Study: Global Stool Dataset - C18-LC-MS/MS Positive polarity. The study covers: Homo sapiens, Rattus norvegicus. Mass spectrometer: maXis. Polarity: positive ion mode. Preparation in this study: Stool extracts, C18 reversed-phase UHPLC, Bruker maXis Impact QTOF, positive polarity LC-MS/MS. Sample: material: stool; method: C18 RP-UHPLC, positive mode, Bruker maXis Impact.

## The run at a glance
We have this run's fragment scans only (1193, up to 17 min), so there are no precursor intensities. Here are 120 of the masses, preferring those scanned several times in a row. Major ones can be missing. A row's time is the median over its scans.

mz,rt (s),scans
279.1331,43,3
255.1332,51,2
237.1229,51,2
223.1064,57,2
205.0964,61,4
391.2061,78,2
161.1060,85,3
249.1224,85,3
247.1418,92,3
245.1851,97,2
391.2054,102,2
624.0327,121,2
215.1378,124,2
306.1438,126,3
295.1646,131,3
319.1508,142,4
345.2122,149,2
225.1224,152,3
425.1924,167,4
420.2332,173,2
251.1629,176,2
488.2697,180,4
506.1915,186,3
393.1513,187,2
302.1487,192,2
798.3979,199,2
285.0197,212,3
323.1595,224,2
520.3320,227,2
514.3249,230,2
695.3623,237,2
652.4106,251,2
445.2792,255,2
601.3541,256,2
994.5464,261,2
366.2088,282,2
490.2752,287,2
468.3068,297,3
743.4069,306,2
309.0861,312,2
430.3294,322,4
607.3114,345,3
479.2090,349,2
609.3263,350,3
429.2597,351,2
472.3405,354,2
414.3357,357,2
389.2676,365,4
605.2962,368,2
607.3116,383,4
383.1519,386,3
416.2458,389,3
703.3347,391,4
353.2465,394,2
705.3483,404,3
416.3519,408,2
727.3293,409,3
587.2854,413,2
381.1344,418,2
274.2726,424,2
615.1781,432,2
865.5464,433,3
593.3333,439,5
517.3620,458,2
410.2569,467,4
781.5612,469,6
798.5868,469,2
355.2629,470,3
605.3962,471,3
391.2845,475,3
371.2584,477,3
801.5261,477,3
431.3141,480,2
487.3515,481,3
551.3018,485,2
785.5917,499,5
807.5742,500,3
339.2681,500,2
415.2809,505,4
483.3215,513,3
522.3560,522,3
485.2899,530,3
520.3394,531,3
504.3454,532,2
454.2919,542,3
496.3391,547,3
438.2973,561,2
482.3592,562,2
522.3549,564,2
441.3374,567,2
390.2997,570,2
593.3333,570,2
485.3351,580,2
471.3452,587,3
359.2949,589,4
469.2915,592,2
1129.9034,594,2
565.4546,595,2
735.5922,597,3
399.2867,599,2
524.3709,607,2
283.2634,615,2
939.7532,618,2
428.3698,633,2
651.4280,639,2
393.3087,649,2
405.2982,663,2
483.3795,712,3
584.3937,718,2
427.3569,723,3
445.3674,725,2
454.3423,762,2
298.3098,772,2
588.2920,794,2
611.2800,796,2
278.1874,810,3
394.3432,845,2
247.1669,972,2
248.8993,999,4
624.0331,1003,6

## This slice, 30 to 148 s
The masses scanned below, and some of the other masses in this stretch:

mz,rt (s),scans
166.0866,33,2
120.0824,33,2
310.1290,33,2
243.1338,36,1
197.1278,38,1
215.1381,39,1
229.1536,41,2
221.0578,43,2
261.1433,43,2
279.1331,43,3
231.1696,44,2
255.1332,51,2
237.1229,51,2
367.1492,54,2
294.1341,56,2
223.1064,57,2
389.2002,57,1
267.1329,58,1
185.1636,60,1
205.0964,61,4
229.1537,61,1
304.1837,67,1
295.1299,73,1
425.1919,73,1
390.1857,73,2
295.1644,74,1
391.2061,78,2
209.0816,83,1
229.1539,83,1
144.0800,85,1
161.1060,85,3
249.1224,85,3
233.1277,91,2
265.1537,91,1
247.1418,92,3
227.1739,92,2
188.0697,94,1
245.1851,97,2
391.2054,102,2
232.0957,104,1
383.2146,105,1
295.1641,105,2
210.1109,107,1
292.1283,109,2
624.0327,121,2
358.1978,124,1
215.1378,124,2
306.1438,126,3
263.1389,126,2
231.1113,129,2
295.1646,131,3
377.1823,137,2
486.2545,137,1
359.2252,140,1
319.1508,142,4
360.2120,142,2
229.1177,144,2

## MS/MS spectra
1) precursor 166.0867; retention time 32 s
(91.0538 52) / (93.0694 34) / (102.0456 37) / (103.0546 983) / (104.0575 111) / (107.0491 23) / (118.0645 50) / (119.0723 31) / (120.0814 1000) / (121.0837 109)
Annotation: Composition C9H12NO2+; not identified further.

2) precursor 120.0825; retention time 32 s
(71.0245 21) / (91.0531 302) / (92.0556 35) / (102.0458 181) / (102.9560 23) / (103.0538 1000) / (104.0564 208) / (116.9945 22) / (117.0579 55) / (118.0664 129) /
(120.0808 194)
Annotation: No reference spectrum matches. No confident formula.

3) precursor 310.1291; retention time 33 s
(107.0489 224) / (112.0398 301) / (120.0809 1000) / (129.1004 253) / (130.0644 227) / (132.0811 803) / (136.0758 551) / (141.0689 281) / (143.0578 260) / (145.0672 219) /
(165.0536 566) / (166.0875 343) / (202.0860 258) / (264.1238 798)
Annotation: Composition C15H20NO6+; not identified further.

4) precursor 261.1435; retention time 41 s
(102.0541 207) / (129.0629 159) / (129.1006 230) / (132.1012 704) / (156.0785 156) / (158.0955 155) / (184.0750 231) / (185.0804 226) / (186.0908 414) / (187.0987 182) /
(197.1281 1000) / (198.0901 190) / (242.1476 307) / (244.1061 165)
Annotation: Ion formula probably C11H21N2O5+.

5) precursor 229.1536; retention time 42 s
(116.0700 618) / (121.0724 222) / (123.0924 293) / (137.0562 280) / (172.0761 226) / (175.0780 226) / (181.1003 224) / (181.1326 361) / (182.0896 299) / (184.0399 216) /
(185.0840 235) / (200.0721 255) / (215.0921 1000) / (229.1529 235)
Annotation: Ion formula probably C11H21N2O3+. This scan alone may not settle the call. Some main peaks are unassigned, so the spectrum may be mixed.

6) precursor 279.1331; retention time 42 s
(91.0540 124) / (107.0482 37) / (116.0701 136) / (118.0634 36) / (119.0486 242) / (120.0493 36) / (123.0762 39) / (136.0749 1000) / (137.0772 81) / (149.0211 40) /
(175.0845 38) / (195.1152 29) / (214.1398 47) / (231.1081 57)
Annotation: Tentatively tyrosyl-proline, NC(Cc1ccc(O)cc1)C(=O)N1CCCC1C(=O)O or a related isomer (C14H18N2O4, [M+H]+). (p = 0.58). Likely class: Carboxylic acids and derivatives.
Peaks: 91.0540 C7H7+ | 116.0701 C5H10NO2+ | 119.0486 C8H7O+ | 136.0749 C8H10NO+

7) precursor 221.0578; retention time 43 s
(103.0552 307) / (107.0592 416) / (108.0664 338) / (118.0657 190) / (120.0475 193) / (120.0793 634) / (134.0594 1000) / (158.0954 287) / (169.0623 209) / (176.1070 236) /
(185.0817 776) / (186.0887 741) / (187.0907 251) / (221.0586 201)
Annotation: Ion formula probably C10H10ClN4+. This scan alone may not settle the call.

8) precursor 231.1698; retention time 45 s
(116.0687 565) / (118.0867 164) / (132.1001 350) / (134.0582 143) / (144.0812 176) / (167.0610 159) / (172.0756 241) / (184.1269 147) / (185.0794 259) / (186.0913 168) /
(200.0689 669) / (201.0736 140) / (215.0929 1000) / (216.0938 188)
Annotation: Ion formula probably C11H23N2O3+. This scan alone may not settle the call. Some main peaks are unassigned, so the spectrum may be mixed.

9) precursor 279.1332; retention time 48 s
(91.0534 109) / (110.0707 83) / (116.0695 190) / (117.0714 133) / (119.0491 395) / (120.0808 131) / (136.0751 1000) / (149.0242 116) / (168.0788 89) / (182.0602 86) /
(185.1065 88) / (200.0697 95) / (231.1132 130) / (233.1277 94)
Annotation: Likely formula C14H18N2O4 ([M+H]+, ion C14H19N2O4+). (p = 0.81). Likely class: Carboxylic acids and derivatives.
Peaks: 91.0534 C7H7+ | 116.0695 C5H10NO2+ | 119.0491 C8H7O+ | 120.0808 C8H10N+ | 136.0751 C8H10NO+ | 185.1065 C12H13N2+ | 200.0697 C12H10NO2+ | 233.1277 C13H17N2O2+

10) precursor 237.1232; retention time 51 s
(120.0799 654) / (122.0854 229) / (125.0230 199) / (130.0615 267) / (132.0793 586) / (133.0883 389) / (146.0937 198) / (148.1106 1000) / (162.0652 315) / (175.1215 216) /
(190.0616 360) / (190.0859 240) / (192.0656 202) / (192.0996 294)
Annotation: Ion formula probably C12H17N2O3+. (p = 0.76).
Peaks: 120.0799 C8H10N+ | 125.0230 C6H5O3+ | 132.0793 C9H10N+ | 148.1106 C10H14N+ | 175.1215 C11H15N2+ | 190.0616 C11H10O3+• | 190.0859 C11H12NO2+ | 192.0656 C10H10NO3+

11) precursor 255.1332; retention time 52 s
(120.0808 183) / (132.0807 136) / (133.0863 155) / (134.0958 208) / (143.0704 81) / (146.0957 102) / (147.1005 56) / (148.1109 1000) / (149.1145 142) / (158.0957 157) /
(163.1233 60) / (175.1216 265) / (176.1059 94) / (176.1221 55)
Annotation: Likely formula C12H18N2O4 ([M+H]+, ion C12H19N2O4+). (p = 0.87).
Peaks: 120.0808 C8H10N+ | 132.0807 C9H10N+ | 134.0958 C9H12N+ | 143.0704 C7H11O3+ | 146.0957 C10H12N+ | 147.1005 C7H15O3+ | 148.1109 C10H14N+ | 158.0957 C11H12N+ | 175.1216 C11H15N2+ | 176.1059 C11H14NO+

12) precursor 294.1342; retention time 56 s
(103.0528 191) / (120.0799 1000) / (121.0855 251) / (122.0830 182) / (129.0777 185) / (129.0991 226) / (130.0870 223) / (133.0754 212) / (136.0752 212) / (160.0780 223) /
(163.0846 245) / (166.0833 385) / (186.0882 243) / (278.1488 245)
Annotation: Ion formula probably C15H20NO5+. This scan alone may not settle the call.

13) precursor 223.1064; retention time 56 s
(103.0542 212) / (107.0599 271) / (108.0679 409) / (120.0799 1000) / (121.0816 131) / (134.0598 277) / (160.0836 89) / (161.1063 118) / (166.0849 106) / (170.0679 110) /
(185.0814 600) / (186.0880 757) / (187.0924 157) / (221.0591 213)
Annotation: Likely Glycyl-phenylalanine, NCC(=O)NC(Cc1ccccc1)C(=O)O or a close isomer (C11H14N2O3, [M+H]+). (p = 0.71). Likely class: Carboxylic acids and derivatives.
Peaks: 103.0542 C8H7+ | 107.0599 C6H7N2+ | 108.0679 C6H8N2+• | 120.0799 C8H10N+ | 134.0598 C8H8NO+ | 161.1063 C10H13N2+ | 166.0849 C9H12NO2+ | 170.0679 C7H10N2O3+•

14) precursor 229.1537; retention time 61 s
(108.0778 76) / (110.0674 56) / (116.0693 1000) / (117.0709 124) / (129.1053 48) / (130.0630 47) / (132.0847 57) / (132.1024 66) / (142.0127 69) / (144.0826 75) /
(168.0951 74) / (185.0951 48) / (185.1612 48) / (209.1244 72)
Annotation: Likely formula C11H20N2O3 ([M+H]+, ion C11H21N2O3+). This scan alone may not settle the call. (p = 0.77).
Peaks: 116.0693 C5H10NO2+

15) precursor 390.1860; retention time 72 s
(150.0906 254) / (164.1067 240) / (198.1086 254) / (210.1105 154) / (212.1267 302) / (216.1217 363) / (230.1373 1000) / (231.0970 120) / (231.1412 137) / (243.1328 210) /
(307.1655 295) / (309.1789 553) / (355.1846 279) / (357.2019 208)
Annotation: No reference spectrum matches. No confident formula. Small ions: 164.1067 C10H14NO+, 150.0906 C9H12NO+.

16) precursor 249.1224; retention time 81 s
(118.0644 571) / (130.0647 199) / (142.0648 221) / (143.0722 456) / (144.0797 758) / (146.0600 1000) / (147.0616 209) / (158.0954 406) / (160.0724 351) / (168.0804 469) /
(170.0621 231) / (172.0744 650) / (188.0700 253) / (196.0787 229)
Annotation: Ion formula probably C13H17N2O3+. This scan alone may not settle the call. (p = 0.74).
Peaks: 118.0644 C8H8N+ | 130.0647 C9H8N+ | 142.0648 C10H8N+ | 143.0722 C10H9N+• | 144.0797 C10H10N+ | 146.0600 C9H8NO+ | 158.0954 C11H12N+ | 168.0804 C12H10N+ | 172.0744 C11H10NO+ | 188.0700 C11H10NO2+
Possible structures for C13H16N2O3 [M+H]+ (probability): Indorenate, COC(=O)C(CN)c1c[nH]c2ccc(OC)cc12, p=0.20 | 2-amino-3-[2-(2-hydroxyethyl)-1H-indol-3-yl]propanoic acid, NC(Cc1c(CCO)[nH]c2ccccc12)C(=O)O, p=0.04 | something else, p=0.76

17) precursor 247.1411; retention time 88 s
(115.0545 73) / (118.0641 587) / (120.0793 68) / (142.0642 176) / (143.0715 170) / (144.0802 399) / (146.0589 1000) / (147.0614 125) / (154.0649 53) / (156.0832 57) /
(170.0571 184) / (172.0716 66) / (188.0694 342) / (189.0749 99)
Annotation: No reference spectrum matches. No confident formula. Small ions: 120.0793 C8H10N+, 118.0641 C8H8N+.

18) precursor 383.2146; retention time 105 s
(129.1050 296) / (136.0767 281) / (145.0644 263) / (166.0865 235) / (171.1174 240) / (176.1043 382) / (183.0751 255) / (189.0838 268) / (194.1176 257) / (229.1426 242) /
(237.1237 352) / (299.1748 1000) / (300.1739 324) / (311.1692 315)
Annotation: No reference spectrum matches. No confident formula.

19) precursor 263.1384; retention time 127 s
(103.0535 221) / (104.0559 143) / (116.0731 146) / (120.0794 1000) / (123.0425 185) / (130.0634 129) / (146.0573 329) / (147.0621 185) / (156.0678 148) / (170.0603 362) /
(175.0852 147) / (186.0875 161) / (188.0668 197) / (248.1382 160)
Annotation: Likely formula C14H18N2O3 ([M+H]+, ion C14H19N2O3+).

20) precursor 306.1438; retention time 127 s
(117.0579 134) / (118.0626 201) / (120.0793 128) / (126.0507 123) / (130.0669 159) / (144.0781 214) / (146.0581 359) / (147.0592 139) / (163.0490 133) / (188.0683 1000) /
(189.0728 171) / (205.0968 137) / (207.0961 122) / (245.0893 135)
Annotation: Ion formula probably C15H20N3O4+.

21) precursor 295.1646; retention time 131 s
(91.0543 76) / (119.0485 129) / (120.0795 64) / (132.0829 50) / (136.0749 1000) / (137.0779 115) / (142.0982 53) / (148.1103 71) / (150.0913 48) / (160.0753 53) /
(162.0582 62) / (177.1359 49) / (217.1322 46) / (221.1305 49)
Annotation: Tentatively H-Tyr-Leu-OH, CC(C)CC(NC(=O)C(N)Cc1ccc(O)cc1)C(=O)O or a related isomer (C15H22N2O4, [M+H]+). (p = 0.58). Likely class: Carboxylic acids and derivatives.
Peaks: 91.0543 C7H7+ | 119.0485 C8H7O+ | 120.0795 C8H10N+ | 136.0749 C8H10NO+ | 150.0913 C9H12NO+ | 160.0753 C10H10NO+ | 217.1322 C13H17N2O+
Possible structures for C15H22N2O4 [M+H]+ (probability): H-Tyr-Leu-OH, CC(C)CC(NC(=O)C(N)Cc1ccc(O)cc1)C(=O)O, p=0.15 | something else, p=0.85

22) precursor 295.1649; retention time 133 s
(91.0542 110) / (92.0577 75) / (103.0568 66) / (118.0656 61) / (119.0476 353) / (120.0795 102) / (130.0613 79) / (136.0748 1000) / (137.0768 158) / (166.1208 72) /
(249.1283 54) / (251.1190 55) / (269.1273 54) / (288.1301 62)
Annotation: Tentatively H-Tyr-Leu-OH, CC(C)CC(NC(=O)C(N)Cc1ccc(O)cc1)C(=O)O or a related isomer (C15H22N2O4, [M+H]+). (p = 0.56). Likely class: Carboxylic acids and derivatives.
Peaks: 91.0542 C7H7+ | 119.0476 C8H7O+ | 120.0795 C8H10N+ | 136.0748 C8H10NO+ | 166.1208 C10H16NO+

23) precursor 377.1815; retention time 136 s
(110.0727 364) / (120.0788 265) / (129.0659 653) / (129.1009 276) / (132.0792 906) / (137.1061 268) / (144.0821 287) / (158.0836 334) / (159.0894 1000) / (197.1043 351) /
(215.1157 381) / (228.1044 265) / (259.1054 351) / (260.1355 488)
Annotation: Ion formula probably C18H25N4O5+. This scan alone may not settle the call. (p = 0.90).
Peaks: 129.0659 C5H9N2O2+ | 129.1009 C6H13N2O+ | 132.0792 C9H10N+ | 137.1061 C8H13N2+ | 158.0836 C10H10N2+• | 197.1043 C10H15NO3+• | 215.1157 C13H15N2O+ | 259.1054 C14H15N2O3+

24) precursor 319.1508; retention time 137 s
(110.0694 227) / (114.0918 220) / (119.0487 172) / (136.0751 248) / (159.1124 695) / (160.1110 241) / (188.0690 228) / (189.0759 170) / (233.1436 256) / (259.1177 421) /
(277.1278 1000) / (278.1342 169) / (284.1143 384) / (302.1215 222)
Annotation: Ion formula probably C14H19N6O3+. This scan alone may not settle the call. (p = 0.64).
Peaks: 119.0487 C8H7O+ | 136.0751 C8H10NO+ | 159.1124 C7H15N2O2+ | 160.1110 C11H14N+ | 188.0690 C11H10NO2+ | 189.0759 C9H9N4O+ | 259.1177 C13H15N4O2+ | 277.1278 C13H17N4O3+ | 278.1342 C13H18N4O3+• | 284.1143 C14H14N5O2+ | 302.1215 C14H16N5O3+

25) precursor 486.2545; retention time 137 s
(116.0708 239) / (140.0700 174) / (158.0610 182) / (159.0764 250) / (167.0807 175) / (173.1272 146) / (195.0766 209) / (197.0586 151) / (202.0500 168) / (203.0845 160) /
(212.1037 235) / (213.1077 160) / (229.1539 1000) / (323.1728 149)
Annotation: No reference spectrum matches. No confident formula. Small ions: 140.0700 C7H10NO2+, 116.0708 C5H10NO2+.

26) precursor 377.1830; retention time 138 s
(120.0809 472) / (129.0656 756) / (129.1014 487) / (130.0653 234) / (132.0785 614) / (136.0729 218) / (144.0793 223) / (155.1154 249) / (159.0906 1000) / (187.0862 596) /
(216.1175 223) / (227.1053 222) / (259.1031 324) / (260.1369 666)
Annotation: Tentatively CC(NC(=O)C(Cc1c[nH]c2ccccc12)NC(=O)C(N)C(C)O)C(=O)O or a related isomer (C18H24N4O5, [M+H]+). This scan alone may not settle the call. (p = 0.51).
Peaks: 120.0809 C8H10N+ | 129.0656 C5H9N2O2+ | 129.1014 C6H13N2O+ | 130.0653 C9H8N+ | 144.0793 C10H10N+ | 159.0906 C10H11N2+ | 187.0862 C11H11N2O+ | 227.1053 C15H15O2+ | 259.1031 C9H15N4O5+ | 260.1369 C14H18N3O2+
Possible structures for C18H24N4O5 [M+H]+ (probability): CC(NC(=O)C(Cc1c[nH]c2ccccc12)NC(=O)C(N)C(C)O)C(=O)O, p=0.33 | something else, p=0.67

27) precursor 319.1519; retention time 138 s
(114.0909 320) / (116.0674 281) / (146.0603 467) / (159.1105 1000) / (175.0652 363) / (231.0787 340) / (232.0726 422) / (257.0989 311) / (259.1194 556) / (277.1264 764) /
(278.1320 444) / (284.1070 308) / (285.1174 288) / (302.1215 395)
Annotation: Ion formula probably C14H19N6O3+. This scan alone may not settle the call.

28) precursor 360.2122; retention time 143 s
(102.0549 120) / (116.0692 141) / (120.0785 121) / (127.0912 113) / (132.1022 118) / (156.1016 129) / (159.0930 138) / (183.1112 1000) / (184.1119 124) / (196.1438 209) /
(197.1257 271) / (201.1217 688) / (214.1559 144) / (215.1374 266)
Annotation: Likely formula C16H29N3O6 ([M+H]+, ion C16H30N3O6+). (p = 0.88).
Peaks: 102.0549 C4H8NO2+ | 116.0692 C5H10NO2+ | 132.1022 C6H14NO2+ | 156.1016 C8H14NO2+ | 183.1112 C9H15N2O2+ | 196.1438 C10H18N3O+ | 201.1217 C9H17N2O3+ | 215.1374 C10H19N2O3+

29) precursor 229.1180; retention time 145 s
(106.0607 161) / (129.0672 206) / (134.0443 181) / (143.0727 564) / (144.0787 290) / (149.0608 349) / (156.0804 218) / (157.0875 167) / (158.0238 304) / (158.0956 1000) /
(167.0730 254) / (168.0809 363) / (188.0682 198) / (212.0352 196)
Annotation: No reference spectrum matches. No confident formula.

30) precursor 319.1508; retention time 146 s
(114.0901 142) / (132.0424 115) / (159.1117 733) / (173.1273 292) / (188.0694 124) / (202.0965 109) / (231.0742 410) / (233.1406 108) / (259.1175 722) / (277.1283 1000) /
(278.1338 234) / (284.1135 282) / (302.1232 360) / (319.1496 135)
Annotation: Ion formula probably C14H19N6O3+. (p = 0.74).
Peaks: 114.0901 C6H12NO+ | 132.0424 C6H4N4+• | 159.1117 C7H15N2O2+ | 188.0694 C11H10NO2+ | 202.0965 C11H12N3O+ | 231.0742 C12H11N2O3+ | 259.1175 C13H15N4O2+ | 277.1283 C13H17N4O3+ | 284.1135 C14H14N5O2+ | 302.1232 C14H16N5O3+ | 319.1496 precursor

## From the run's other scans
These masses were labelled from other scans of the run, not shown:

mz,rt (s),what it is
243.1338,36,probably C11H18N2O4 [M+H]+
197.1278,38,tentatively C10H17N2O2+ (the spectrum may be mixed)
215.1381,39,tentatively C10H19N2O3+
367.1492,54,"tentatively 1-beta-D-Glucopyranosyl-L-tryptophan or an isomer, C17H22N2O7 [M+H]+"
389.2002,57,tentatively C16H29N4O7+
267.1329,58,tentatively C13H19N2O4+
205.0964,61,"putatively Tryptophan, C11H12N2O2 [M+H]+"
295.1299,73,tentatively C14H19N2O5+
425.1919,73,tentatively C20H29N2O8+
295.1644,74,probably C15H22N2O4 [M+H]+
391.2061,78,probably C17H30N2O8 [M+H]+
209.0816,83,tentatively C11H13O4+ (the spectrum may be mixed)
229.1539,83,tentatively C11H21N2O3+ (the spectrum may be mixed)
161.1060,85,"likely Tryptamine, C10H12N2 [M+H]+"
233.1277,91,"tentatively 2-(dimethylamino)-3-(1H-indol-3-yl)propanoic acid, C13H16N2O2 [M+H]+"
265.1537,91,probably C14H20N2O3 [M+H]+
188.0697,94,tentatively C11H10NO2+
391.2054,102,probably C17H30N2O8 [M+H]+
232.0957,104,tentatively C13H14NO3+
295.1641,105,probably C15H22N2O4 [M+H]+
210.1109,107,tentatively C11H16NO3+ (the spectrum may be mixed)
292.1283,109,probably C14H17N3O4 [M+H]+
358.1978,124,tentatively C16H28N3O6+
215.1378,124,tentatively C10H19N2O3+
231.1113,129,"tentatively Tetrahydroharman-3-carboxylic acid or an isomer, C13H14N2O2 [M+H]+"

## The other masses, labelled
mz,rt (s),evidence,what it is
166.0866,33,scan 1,probably C9H12NO2+
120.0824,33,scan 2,no label
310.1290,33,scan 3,probably C15H20NO6+
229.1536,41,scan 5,tentatively C11H21N2O3+ (the spectrum may be mixed)
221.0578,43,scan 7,tentatively C10H10ClN4+
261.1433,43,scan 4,tentatively C11H21N2O5+
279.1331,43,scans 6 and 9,"tentatively tyrosyl-proline or an isomer, C14H18N2O4 [M+H]+"
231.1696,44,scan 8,tentatively C11H23N2O3+ (the spectrum may be mixed)
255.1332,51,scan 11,probably C12H18N2O4 [M+H]+
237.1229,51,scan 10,tentatively C12H17N2O3+
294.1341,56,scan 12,tentatively C15H20NO5+
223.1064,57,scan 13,"likely Glycyl-phenylalanine or an isomer, C11H14N2O3 [M+H]+"
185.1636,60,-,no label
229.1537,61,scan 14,probably C11H20N2O3 [M+H]+
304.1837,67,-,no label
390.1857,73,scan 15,no label
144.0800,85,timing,probably [M+H-NH3]+ of the molecule that gives 161.1060 (likely Tryptamine)
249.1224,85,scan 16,tentatively C13H17N2O3+
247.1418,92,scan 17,no label
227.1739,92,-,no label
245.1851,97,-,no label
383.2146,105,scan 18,no label
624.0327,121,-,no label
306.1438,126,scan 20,tentatively C15H20N3O4+
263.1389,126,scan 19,probably C14H18N2O3 [M+H]+
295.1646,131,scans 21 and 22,"tentatively H-Tyr-Leu-OH or an isomer, C15H22N2O4 [M+H]+"
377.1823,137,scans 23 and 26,"tentatively CC(NC(=O)C(Cc1c[nH]c2ccccc12)NC(=O)C(N)C(C)O)C(=O)O or an isomer, C18H24N4O5 [M+H]+"
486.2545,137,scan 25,no label
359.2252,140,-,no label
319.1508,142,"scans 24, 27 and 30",tentatively C14H19N6O3+
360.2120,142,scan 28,probably C16H29N3O6 [M+H]+
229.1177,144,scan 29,no label

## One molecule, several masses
- At 85 s, 2 masses probably come from one molecule, likely Tryptamine (C10H12N2): 161.1060 [M+H]+ and 144.0800 [M+H-NH3]+.